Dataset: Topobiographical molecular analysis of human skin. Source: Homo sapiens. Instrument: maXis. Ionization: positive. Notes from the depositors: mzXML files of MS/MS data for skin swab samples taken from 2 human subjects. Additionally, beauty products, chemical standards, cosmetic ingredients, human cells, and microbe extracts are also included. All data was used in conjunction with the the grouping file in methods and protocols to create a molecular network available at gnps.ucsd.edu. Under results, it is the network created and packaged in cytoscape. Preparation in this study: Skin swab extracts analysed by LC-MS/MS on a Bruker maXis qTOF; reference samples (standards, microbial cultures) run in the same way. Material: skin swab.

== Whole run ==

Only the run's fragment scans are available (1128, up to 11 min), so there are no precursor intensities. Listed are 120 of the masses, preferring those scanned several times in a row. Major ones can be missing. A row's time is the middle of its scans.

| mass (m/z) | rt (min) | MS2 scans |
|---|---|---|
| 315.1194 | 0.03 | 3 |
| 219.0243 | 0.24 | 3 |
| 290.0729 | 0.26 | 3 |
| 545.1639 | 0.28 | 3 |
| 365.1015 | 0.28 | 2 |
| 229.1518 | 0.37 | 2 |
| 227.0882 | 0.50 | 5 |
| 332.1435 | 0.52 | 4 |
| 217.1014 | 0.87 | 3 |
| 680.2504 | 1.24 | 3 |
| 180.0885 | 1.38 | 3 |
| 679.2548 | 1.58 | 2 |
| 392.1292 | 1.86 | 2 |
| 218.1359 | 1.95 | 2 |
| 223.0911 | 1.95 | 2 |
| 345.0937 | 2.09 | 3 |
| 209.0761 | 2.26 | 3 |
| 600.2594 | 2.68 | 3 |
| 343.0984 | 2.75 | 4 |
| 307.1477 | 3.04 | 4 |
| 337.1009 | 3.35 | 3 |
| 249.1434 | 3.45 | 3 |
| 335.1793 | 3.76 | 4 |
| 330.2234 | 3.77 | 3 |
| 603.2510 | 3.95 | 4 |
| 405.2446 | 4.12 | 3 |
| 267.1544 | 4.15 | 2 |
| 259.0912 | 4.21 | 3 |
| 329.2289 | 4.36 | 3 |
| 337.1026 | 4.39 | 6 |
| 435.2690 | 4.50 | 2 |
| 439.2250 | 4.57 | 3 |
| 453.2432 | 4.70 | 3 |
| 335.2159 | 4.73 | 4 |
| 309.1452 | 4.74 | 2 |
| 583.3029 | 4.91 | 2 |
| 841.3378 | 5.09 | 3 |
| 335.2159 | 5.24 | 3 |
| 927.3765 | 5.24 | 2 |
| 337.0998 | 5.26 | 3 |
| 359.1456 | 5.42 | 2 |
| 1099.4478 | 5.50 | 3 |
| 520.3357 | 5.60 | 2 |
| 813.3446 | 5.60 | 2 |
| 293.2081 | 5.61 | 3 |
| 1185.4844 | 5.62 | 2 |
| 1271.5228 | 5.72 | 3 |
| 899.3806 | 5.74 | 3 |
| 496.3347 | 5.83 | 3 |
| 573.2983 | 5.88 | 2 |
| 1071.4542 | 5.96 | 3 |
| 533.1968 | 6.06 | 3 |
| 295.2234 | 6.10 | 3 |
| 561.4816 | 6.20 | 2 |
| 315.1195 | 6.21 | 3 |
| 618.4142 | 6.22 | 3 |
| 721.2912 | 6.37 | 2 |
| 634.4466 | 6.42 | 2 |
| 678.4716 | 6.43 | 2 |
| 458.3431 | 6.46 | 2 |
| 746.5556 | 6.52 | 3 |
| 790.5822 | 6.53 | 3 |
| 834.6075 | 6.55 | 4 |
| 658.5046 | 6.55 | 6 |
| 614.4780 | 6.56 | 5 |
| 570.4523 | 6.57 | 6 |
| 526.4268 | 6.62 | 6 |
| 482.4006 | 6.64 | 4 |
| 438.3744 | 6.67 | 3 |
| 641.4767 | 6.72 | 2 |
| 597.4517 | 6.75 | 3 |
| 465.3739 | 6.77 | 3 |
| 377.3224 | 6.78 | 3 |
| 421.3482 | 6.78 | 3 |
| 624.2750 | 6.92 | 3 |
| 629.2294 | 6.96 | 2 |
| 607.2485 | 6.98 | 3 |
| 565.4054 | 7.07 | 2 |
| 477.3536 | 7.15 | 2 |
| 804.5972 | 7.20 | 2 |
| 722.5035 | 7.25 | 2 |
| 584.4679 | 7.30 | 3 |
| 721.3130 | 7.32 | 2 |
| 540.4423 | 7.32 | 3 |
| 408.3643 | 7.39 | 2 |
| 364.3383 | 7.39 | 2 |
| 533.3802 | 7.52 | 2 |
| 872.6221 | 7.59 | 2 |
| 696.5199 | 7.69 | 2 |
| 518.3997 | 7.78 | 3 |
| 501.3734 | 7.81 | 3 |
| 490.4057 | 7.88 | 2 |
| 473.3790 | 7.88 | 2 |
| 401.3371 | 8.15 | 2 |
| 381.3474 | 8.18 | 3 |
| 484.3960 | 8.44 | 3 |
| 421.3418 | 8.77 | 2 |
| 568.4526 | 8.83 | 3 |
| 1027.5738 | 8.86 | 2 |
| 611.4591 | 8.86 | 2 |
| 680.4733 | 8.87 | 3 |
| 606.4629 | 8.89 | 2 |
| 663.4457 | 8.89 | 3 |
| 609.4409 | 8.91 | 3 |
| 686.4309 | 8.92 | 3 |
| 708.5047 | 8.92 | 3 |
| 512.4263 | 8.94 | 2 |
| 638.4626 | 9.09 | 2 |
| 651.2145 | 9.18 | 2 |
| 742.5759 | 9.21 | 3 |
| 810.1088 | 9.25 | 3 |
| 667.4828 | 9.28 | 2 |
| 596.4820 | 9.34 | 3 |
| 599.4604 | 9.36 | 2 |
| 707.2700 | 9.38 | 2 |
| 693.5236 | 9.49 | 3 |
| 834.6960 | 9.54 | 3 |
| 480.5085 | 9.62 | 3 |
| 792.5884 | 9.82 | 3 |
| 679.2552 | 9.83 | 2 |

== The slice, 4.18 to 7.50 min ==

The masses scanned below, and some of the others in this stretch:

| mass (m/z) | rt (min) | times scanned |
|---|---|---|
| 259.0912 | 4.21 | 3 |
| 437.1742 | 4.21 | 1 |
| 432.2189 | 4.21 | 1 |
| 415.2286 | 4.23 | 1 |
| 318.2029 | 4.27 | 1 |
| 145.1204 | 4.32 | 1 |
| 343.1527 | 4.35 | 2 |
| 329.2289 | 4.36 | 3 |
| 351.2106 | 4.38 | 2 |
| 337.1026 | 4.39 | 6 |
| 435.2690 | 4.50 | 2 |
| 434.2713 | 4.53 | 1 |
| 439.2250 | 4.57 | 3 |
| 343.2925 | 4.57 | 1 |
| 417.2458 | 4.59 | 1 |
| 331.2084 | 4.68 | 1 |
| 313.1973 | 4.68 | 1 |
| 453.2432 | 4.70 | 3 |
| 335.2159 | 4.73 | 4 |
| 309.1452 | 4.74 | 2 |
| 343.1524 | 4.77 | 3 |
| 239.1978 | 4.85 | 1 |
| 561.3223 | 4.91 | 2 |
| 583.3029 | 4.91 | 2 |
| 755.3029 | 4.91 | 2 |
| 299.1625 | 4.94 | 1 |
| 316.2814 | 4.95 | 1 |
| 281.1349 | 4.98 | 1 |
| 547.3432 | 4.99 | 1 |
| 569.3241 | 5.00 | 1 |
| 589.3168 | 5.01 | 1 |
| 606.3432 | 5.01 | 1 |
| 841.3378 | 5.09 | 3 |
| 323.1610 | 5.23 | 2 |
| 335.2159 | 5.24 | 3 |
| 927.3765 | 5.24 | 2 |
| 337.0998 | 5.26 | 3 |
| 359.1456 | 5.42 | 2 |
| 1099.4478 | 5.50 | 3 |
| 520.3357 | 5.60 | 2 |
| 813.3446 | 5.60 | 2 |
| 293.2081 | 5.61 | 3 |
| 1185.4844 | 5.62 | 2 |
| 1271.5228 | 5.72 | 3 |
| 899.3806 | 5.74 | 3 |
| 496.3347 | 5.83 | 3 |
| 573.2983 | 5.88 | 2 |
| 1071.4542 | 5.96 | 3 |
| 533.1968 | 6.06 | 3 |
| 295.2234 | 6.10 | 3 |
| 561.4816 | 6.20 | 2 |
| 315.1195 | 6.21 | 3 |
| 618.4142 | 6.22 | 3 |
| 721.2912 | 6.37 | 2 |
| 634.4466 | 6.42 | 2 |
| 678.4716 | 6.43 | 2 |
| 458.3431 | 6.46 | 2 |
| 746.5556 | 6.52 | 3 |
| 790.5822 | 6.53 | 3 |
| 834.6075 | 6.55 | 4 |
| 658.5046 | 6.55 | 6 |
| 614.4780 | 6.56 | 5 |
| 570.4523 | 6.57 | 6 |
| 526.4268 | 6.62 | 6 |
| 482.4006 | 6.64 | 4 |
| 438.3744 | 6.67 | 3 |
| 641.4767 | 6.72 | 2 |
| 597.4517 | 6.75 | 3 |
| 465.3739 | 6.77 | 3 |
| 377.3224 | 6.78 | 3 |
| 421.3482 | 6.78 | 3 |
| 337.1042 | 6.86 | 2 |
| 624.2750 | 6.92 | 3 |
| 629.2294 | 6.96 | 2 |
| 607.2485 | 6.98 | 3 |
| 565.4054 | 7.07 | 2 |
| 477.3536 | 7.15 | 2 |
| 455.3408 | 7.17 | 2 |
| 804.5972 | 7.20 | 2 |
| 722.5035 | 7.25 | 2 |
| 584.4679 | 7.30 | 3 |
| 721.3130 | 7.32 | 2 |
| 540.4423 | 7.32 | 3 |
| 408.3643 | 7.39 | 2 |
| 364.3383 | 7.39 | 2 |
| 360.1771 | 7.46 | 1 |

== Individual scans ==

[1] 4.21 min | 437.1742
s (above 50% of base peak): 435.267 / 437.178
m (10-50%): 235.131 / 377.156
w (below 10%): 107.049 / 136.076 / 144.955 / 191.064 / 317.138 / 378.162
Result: Best ion formula, uncertain: C20H30NaO9+. This scan alone may not settle the call.

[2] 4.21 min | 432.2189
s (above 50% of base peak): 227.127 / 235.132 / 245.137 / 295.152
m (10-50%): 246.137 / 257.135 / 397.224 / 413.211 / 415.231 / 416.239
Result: Ion C20H34NO9+, likely [M+NH4]+ of C20H30O9; structure open. This scan alone may not settle the call. (p = 0.78).
Annotated peaks:
227.127 = C12H19O4+
235.132 = C14H19O3+ loss of C6H15NO6
245.137 = C12H21O5+ loss of C8H13NO4
257.135 = C13H21O5+ loss of C7H13NO4
295.152 = C16H23O5+ loss of C4H11NO4
Structure candidates for C20H30O9 [M+NH4]+, most likely first:
C=C(CCOC(C)=O)CC1CC(OC(C)=O)C(OC(C)=O)C(CCOC(C)=O)O1 0.10
something else 0.90

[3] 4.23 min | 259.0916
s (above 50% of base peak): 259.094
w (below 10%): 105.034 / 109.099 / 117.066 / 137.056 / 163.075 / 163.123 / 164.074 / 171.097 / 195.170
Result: Ion formula C13H16NaO4+; adduct and structure open. Another ion of the same compound would help confirm this.

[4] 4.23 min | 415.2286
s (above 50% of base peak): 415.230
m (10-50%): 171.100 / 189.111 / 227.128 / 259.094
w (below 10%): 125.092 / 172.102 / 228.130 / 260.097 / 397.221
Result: Best ion formula, uncertain: C21H35O8+. Another ion of the same compound would help confirm this. (p = 0.61).
Annotated peaks:
171.100 = C9H15O3+
189.111 = C9H17O4+
227.128 = C12H19O4+ loss of C9H16O4
397.221 = C21H33O7+ loss of H2O
415.230 = C21H35O8+ (precursor)

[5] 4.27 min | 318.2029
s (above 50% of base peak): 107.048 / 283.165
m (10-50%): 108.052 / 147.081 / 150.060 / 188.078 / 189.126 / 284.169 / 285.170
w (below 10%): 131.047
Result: Best ion formula, uncertain: C19H28NO3+. This scan alone may not settle the call. (p = 0.67).
Annotated peaks:
107.048 = C7H7O+
131.047 = C9H7O+ loss of C10H21NO2
147.081 = C10H11O+ loss of C9H17NO2
189.126 = C13H17O+ loss of C6H11NO2
283.165 = C19H23O2+ loss of H2O + NH3

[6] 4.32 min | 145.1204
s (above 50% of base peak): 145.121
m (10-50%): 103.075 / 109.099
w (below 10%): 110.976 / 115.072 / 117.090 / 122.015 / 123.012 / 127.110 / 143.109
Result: Ion C8H17O2+, likely [M+H]+ of C8H16O2; structure open. (p = 0.84). Class: Fatty Acyls.
Annotated peaks:
103.075 = C5H11O2+ loss of C3H6
109.099 = C8H13+ loss of 2 H2O
117.090 = C6H13O2+ loss of C2H4
127.110 = C8H15O+ loss of H2O
145.121 = C8H17O2+ (precursor)
Structure candidates for C8H16O2 [M+H]+, most likely first:
Valproic acid, CCCC(CCC)C(=O)O 0.37
Methyl heptanoate, CCCCCCC(=O)OC 0.11
octanoate, CCCCCCCC(=O)O 0.10
2-Methylheptanoic acid, CCCCCC(C)C(=O)O 0.07
2-Ethylhexanoic acid, CCCCC(CC)C(=O)O 0.06
something else 0.29

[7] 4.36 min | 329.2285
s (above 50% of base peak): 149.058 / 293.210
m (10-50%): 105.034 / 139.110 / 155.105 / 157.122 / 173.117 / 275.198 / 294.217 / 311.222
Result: Best ion formula, uncertain: C18H33O5+. This scan alone may not settle the call. (p = 0.54).
Annotated peaks:
105.034 = C7H5O+
139.110 = C9H15O+ loss of C9H18O4
149.058 = C9H9O2+
155.105 = C9H15O2+ loss of C9H18O3
157.122 = C9H17O2+ loss of C9H16O3
173.117 = C9H17O3+ loss of C9H16O2
275.198 = C18H27O2+ loss of 3 H2O
293.210 = C18H29O3+ loss of 2 H2O
311.222 = C18H31O4+ loss of H2O

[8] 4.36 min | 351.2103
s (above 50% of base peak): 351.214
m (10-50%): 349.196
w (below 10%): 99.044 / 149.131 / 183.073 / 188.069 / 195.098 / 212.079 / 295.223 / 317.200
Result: Best ion formula, uncertain: C18H32NaO5+. Another ion of the same compound would help confirm this.

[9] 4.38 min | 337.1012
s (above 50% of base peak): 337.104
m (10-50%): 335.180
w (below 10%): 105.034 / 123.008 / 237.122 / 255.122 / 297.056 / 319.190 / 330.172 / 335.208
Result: Best ion formula, uncertain: C18H18NaO5+. Another ion of the same compound would help confirm this.

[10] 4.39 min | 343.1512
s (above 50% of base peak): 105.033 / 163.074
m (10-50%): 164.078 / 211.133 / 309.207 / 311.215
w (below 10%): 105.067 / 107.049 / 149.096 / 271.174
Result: Tentatively Di(propylene glycol) dibenzoate, CC(COCC(C)OC(=O)c1ccccc1)OC(=O)c1ccccc1 or a related isomer (C20H22O5, [M+H]+). (p = 0.58).
Annotated peaks:
105.033 = C7H5O+
107.049 = C7H7O+
149.096 = C10H13O+ loss of C10H10O4
163.074 = C10H11O2+ loss of C10H12O3
211.133 = C12H19O3+ loss of C8H4O2
Structure candidates for C20H22O5 [M+H]+, most likely first:
Di(propylene glycol) dibenzoate, CC(COCC(C)OC(=O)c1ccccc1)OC(=O)c1ccccc1 0.43
2-(2-benzoyloxypropoxy)propyl benzoate, CC(COC(=O)c1ccccc1)OCC(C)OC(=O)c1ccccc1 0.22
3-(3-benzoyloxypropoxy)propyl benzoate, O=C(OCCCOCCCOC(=O)c1ccccc1)c1ccccc1 0.09
something else 0.26

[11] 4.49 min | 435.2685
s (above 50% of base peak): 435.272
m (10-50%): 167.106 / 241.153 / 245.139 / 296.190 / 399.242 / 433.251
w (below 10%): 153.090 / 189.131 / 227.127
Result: Best ion formula, uncertain: C23H40NaO6+. Another ion of the same compound would help confirm this.

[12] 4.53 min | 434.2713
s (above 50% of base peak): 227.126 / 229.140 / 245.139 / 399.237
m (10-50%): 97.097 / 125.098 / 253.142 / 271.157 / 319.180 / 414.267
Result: Best ion formula, uncertain: C21H40NO8+. This scan alone may not settle the call.

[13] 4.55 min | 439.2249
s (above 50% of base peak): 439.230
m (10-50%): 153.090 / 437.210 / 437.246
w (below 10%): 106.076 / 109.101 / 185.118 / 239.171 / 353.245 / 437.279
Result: Best ion formula, uncertain: C21H36NaO8+. Another ion of the same compound would help confirm this.

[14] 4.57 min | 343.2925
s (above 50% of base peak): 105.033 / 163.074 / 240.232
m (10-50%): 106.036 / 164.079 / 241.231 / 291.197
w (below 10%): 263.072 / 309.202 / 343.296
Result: Best ion formula, uncertain: C19H39N2O3+. This scan alone may not settle the call. (p = 0.85).
Annotated peaks:
105.033 = C7H5O+
163.074 = C10H11O2+
240.232 = C15H30NO+ loss of C4H9NO2
343.296 = C19H39N2O3+ (precursor)

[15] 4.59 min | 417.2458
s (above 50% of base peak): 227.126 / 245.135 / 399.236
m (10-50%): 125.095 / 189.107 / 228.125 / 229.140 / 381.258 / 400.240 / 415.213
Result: Best ion formula, uncertain: C21H37O8+. Another ion of the same compound would help confirm this. (p = 0.59).
Annotated peaks:
125.095 = C8H13O+
227.126 = C12H19O4+ loss of C9H18O4
229.140 = C12H21O4+ loss of C9H16O4
245.135 = C12H21O5+ loss of C9H16O3
399.236 = C21H35O7+ loss of H2O

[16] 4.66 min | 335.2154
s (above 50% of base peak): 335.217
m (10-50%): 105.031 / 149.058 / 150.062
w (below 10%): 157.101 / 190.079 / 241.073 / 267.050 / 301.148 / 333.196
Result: Best ion formula, uncertain: C18H32NaO4+. Another ion of the same compound would help confirm this.

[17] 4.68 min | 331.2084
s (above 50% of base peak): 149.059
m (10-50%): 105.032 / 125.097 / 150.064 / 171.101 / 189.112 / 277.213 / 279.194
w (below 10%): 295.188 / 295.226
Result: Best ion formula, uncertain: C17H31O6+. This scan alone may not settle the call. (p = 0.60).
Annotated peaks:
105.032 = C7H5O+
149.059 = C9H9O2+
171.101 = C9H15O3+ loss of C8H16O3
189.112 = C9H17O4+ loss of C8H14O2
295.188 = C17H27O4+ loss of 2 H2O

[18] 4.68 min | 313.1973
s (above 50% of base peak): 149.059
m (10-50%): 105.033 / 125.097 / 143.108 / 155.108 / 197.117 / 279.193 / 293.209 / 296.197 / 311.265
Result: Best ion formula, uncertain: C17H29O5+. This scan alone may not settle the call. (p = 0.77).
Annotated peaks:
105.033 = C7H5O+
125.097 = C8H13O+ loss of C9H16O4
143.108 = C8H15O2+ loss of C9H14O3
149.059 = C9H9O2+
197.117 = C11H17O3+ loss of C6H12O2
Structure candidates for C17H28O5 [M+H]+, most likely first:
Arteether, CCOC1OC2OC3(C)CCC4C(C)CCC(C1C)C24OO3 0.25
7-O-methylkoninginin D, CCCCCCC(O)C1CC(OC)C2=C(O1)C(O)CCC2=O 0.04
something else 0.71

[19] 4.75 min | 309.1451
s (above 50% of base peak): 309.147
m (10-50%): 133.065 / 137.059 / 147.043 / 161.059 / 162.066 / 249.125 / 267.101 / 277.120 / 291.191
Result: Best ion formula, uncertain: C20H21O3+. This scan alone may not settle the call. (p = 0.75).
Annotated peaks:
133.065 = C9H9O+ loss of C11H12O2
137.059 = C8H9O2+ loss of C12H12O
147.043 = C9H7O2+ loss of C11H14O
161.059 = C10H9O2+ loss of C10H12O
249.125 = C18H17O+ loss of C2H4O2
267.101 = C17H15O3+ loss of C3H6
277.120 = C19H17O2+ loss of CH4O
309.147 = C20H21O3+ (precursor)

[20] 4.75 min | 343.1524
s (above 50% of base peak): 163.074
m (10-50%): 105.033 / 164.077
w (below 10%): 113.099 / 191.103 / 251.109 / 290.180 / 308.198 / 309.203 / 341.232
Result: [M+H]+ of C20H22O5; best candidate, uncertain: Di(propylene glycol) dibenzoate, CC(COCC(C)OC(=O)c1ccccc1)OC(=O)c1ccccc1. (p = 0.52).
Annotated peaks:
105.033 = C7H5O+
163.074 = C10H11O2+ loss of C10H12O3
191.103 = C12H15O2+ loss of C8H8O3
Structure candidates for C20H22O5 [M+H]+, most likely first:
Di(propylene glycol) dibenzoate, CC(COCC(C)OC(=O)c1ccccc1)OC(=O)c1ccccc1 0.52
2-(2-benzoyloxypropoxy)propyl benzoate, CC(COC(=O)c1ccccc1)OCC(C)OC(=O)c1ccccc1 0.08
3-(3-benzoyloxypropoxy)propyl benzoate, O=C(OCCCOCCCOC(=O)c1ccccc1)c1ccccc1 0.07
3-(2-benzoyloxypropoxy)propyl benzoate, CC(COCCCOC(=O)c1ccccc1)OC(=O)c1ccccc1 0.03
something else 0.30

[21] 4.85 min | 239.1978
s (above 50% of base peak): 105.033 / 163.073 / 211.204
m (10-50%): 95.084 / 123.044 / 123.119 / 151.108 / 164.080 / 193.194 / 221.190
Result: Best ion formula, uncertain: C15H27O2+. This scan alone may not settle the call.

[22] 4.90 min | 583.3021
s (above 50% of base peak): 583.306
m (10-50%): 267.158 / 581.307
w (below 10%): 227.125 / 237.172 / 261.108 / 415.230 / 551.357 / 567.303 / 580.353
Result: Best ion formula, uncertain: C28H48NaO11+. Another ion of the same compound would help confirm this.

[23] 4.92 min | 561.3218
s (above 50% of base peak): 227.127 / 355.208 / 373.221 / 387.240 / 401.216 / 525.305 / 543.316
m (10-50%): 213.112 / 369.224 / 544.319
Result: Best ion formula, uncertain: C28H49O11+.
Annotated peaks:
213.112 = C11H17O4+
227.127 = C12H19O4+
355.208 = C19H31O6+
369.224 = C20H33O6+ loss of C8H16O5
373.221 = C19H33O7+ loss of C9H16O4
401.216 = C20H33O8+ loss of C8H16O3
525.305 = C28H45O9+ loss of 2 H2O
543.316 = C28H47O10+ loss of H2O

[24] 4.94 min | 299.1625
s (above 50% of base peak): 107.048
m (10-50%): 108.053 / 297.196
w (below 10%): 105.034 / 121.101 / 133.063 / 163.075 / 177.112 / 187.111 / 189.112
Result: Best ion formula, uncertain: C19H23O3+. (p = 0.61).
Annotated peaks:
105.034 = C7H5O+ loss of C12H18O2
107.048 = C7H7O+ loss of C12H16O2
121.101 = C9H13+ loss of C10H10O3
133.063 = C9H9O+ loss of C10H14O2
163.075 = C10H11O2+ loss of C9H12O
187.111 = C13H15O+ loss of C6H8O2

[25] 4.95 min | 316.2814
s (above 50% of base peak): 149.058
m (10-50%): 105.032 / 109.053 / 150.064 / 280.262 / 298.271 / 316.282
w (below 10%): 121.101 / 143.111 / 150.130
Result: Best ion formula, uncertain: C18H38NO3+. This scan alone may not settle the call.

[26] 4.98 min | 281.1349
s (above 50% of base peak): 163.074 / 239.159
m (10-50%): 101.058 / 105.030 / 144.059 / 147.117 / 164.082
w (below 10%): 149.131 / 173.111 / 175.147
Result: Best ion formula, uncertain: C15H21O5+. This scan alone may not settle the call. (p = 0.53).
Annotated peaks:
101.058 = C5H9O2+ loss of C10H12O3
147.117 = C11H15+ loss of C4H6O5
149.131 = C11H17+ loss of C4H4O5
163.074 = C10H11O2+ loss of C5H10O3
175.147 = C13H19+ loss of C2H2O5

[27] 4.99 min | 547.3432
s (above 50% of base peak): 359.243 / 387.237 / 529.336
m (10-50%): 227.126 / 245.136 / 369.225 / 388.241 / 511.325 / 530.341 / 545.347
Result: Best ion formula, uncertain: C28H51O10+.
Annotated peaks:
227.126 = C12H19O4+
245.136 = C12H21O5+
359.243 = C19H35O6+ loss of C9H16O4
369.225 = C20H33O6+ loss of C8H18O4
387.237 = C20H35O7+ loss of C8H16O3
511.325 = C28H47O8+ loss of 2 H2O
529.336 = C28H49O9+ loss of H2O

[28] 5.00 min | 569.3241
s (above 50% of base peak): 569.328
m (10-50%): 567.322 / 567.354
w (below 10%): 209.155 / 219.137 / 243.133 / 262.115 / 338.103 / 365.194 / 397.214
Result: Best ion formula, uncertain: C28H50NaO10+. Another ion of the same compound would help confirm this.

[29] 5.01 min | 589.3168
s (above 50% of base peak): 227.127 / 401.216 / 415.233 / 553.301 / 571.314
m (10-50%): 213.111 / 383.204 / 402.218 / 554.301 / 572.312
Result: Best ion formula, uncertain: C29H49O12+.
Annotated peaks:
213.111 = C11H17O4+
227.127 = C12H19O4+
383.204 = C20H31O7+
401.216 = C20H33O8+ loss of C9H16O4
415.233 = C21H35O8+ loss of C8H14O4
553.301 = C29H45O10+ loss of 2 H2O
571.314 = C29H47O11+ loss of H2O

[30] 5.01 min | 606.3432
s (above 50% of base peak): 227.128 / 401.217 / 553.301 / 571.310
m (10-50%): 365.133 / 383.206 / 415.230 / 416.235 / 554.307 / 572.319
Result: Best ion formula, uncertain: C29H52NO12+. (p = 0.82).
Annotated peaks:
227.128 = C12H19O4+
383.206 = C20H31O7+
401.217 = C20H33O8+
415.230 = C21H35O8+ loss of C8H17NO4
553.301 = C29H45O10+ loss of 2 H2O + NH3
571.310 = C29H47O11+ loss of H2O + NH3

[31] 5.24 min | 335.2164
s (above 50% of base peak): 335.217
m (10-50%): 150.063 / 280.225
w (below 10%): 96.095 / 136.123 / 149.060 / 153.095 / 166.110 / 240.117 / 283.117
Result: Best ion formula, uncertain: C18H32NaO4+. Another ion of the same compound would help confirm this.

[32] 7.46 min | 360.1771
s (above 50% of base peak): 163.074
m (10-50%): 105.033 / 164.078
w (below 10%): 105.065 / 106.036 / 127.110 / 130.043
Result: [M+NH4]+ of C20H22O5; probably Di(propylene glycol) dibenzoate, CC(COCC(C)OC(=O)c1ccccc1)OC(=O)c1ccccc1 or a near isomer. (p = 0.82). Class: Benzene and substituted derivatives.
Annotated peaks:
105.033 = C7H5O+
163.074 = C10H11O2+ loss of C10H15NO3
Structure candidates for C20H22O5 [M+NH4]+, most likely first:
Di(propylene glycol) dibenzoate, CC(COCC(C)OC(=O)c1ccccc1)OC(=O)c1ccccc1 0.34
2-(2-benzoyloxypropoxy)propyl benzoate, CC(COC(=O)c1ccccc1)OCC(C)OC(=O)c1ccccc1 0.14
2-(1-benzoyloxypropan-2-yloxy)propyl benzoate, CC(COC(=O)c1ccccc1)OC(C)COC(=O)c1ccccc1 0.06
3-(3-benzoyloxypropoxy)propyl benzoate, O=C(OCCCOCCCOC(=O)c1ccccc1)c1ccccc1 0.04
something else 0.42

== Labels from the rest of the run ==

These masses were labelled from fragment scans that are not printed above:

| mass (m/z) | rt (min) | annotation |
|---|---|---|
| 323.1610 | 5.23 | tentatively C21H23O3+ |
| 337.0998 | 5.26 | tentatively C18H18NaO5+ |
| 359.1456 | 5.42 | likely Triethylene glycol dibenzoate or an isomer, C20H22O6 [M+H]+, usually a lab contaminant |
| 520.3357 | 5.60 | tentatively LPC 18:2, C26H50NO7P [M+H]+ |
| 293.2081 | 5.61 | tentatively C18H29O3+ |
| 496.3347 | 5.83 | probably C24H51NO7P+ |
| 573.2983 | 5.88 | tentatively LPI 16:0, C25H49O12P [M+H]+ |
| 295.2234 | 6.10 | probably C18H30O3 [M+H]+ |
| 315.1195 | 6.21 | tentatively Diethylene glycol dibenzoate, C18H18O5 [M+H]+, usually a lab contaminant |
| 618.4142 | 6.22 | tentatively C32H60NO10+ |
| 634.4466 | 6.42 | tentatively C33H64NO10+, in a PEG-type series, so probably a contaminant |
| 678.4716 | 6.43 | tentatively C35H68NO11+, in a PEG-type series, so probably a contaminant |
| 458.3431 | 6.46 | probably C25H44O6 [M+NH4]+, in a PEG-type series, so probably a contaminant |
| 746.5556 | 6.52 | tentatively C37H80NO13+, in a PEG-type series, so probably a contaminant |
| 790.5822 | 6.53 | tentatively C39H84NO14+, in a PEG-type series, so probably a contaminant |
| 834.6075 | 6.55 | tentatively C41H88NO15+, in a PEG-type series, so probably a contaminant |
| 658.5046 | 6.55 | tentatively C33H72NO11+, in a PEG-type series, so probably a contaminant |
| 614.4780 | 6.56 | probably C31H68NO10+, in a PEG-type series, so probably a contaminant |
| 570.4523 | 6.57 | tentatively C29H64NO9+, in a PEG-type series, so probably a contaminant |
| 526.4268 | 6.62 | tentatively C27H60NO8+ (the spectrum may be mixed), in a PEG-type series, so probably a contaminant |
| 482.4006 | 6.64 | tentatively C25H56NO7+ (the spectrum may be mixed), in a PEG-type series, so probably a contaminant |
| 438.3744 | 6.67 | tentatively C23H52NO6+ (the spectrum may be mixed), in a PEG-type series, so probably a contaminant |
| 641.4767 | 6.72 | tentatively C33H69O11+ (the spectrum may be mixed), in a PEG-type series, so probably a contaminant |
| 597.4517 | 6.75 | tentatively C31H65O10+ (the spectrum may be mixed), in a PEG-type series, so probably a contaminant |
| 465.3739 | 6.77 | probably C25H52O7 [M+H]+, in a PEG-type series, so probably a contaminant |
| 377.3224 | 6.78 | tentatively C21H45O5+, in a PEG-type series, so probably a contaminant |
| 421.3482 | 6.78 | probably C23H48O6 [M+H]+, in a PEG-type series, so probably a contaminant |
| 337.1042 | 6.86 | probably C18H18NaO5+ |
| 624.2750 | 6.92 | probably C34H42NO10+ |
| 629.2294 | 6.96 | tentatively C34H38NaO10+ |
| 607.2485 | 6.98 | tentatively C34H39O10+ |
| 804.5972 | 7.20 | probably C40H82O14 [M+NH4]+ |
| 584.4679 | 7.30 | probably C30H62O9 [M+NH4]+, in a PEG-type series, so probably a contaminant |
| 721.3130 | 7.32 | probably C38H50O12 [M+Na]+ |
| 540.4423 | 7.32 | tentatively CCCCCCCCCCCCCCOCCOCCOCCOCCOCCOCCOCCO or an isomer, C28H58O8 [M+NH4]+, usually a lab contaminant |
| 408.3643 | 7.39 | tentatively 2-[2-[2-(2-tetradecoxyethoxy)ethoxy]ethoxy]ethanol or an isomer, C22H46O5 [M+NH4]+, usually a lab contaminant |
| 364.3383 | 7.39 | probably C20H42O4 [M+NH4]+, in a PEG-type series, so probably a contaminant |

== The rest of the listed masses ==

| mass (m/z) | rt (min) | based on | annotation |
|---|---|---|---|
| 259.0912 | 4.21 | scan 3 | probably C13H16NaO4+ |
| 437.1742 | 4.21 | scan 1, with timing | probably [M+Na]+ of the molecule that gives 432.2189 (C20H30O9) |
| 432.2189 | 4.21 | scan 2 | probably C20H30O9 [M+NH4]+ |
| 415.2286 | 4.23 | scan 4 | tentatively C21H35O8+ |
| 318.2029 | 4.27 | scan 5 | tentatively C19H28NO3+ |
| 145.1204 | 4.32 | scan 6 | probably C8H16O2 [M+H]+ |
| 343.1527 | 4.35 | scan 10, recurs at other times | tentatively Di(propylene glycol) dibenzoate or an isomer, C20H22O5 [M+H]+, usually a lab contaminant (perhaps background, or a peak's tail) |
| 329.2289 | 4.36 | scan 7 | tentatively C18H33O5+ |
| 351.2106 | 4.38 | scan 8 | tentatively C18H32NaO5+ |
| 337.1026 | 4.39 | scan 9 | tentatively C18H18NaO5+ |
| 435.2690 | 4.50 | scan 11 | tentatively C23H40NaO6+ |
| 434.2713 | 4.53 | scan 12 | tentatively C21H40NO8+ |
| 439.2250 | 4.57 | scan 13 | tentatively C21H36NaO8+ |
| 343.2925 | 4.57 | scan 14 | tentatively C19H39N2O3+ |
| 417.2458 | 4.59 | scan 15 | tentatively C21H37O8+ |
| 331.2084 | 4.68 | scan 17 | tentatively C17H31O6+ |
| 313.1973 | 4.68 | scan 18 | tentatively C17H29O5+ |
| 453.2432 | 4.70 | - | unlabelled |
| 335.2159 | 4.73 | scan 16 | tentatively C18H32NaO4+ |
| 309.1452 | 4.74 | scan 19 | tentatively C20H21O3+ |
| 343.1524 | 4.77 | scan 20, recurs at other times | tentatively Di(propylene glycol) dibenzoate, C20H22O5 [M+H]+, usually a lab contaminant (perhaps background, or a peak's tail) |
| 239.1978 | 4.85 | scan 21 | tentatively C15H27O2+ |
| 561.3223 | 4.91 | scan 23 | tentatively C28H49O11+ |
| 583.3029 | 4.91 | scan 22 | tentatively C28H48NaO11+ |
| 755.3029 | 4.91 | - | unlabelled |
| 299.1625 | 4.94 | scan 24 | tentatively C19H23O3+ |
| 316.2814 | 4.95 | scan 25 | tentatively C18H38NO3+ |
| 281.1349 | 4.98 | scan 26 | tentatively C15H21O5+ |
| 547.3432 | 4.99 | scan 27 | tentatively C28H51O10+ |
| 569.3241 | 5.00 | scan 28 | tentatively C28H50NaO10+ |
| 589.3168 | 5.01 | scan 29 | tentatively C29H49O12+ |
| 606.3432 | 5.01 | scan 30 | tentatively C29H52NO12+ |
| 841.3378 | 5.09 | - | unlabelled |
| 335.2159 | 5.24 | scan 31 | tentatively C18H32NaO4+ |
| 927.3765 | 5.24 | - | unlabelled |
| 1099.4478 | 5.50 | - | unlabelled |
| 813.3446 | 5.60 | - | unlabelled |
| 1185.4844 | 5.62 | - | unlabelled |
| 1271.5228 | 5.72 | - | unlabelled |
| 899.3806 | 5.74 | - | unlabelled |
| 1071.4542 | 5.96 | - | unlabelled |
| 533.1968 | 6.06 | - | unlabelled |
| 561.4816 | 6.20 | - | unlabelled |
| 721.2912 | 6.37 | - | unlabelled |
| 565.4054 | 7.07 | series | likely an ethoxylated polymer, one of a series with steps of C2H4O |
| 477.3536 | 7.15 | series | likely an ethoxylated polymer, one of a series with steps of C2H4O |
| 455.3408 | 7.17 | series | likely an ethoxylated polymer, one of a series with steps of C2H4O |
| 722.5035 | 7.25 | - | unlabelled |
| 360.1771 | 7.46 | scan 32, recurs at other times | likely Di(propylene glycol) dibenzoate or an isomer, C20H22O5 [M+NH4]+, usually a lab contaminant (perhaps background, or a peak's tail) |

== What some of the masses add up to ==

- At 4.21 min, 2 masses probably come from one molecule, C20H30O9: 432.2189 [M+NH4]+ and 437.1742 [M+Na]+.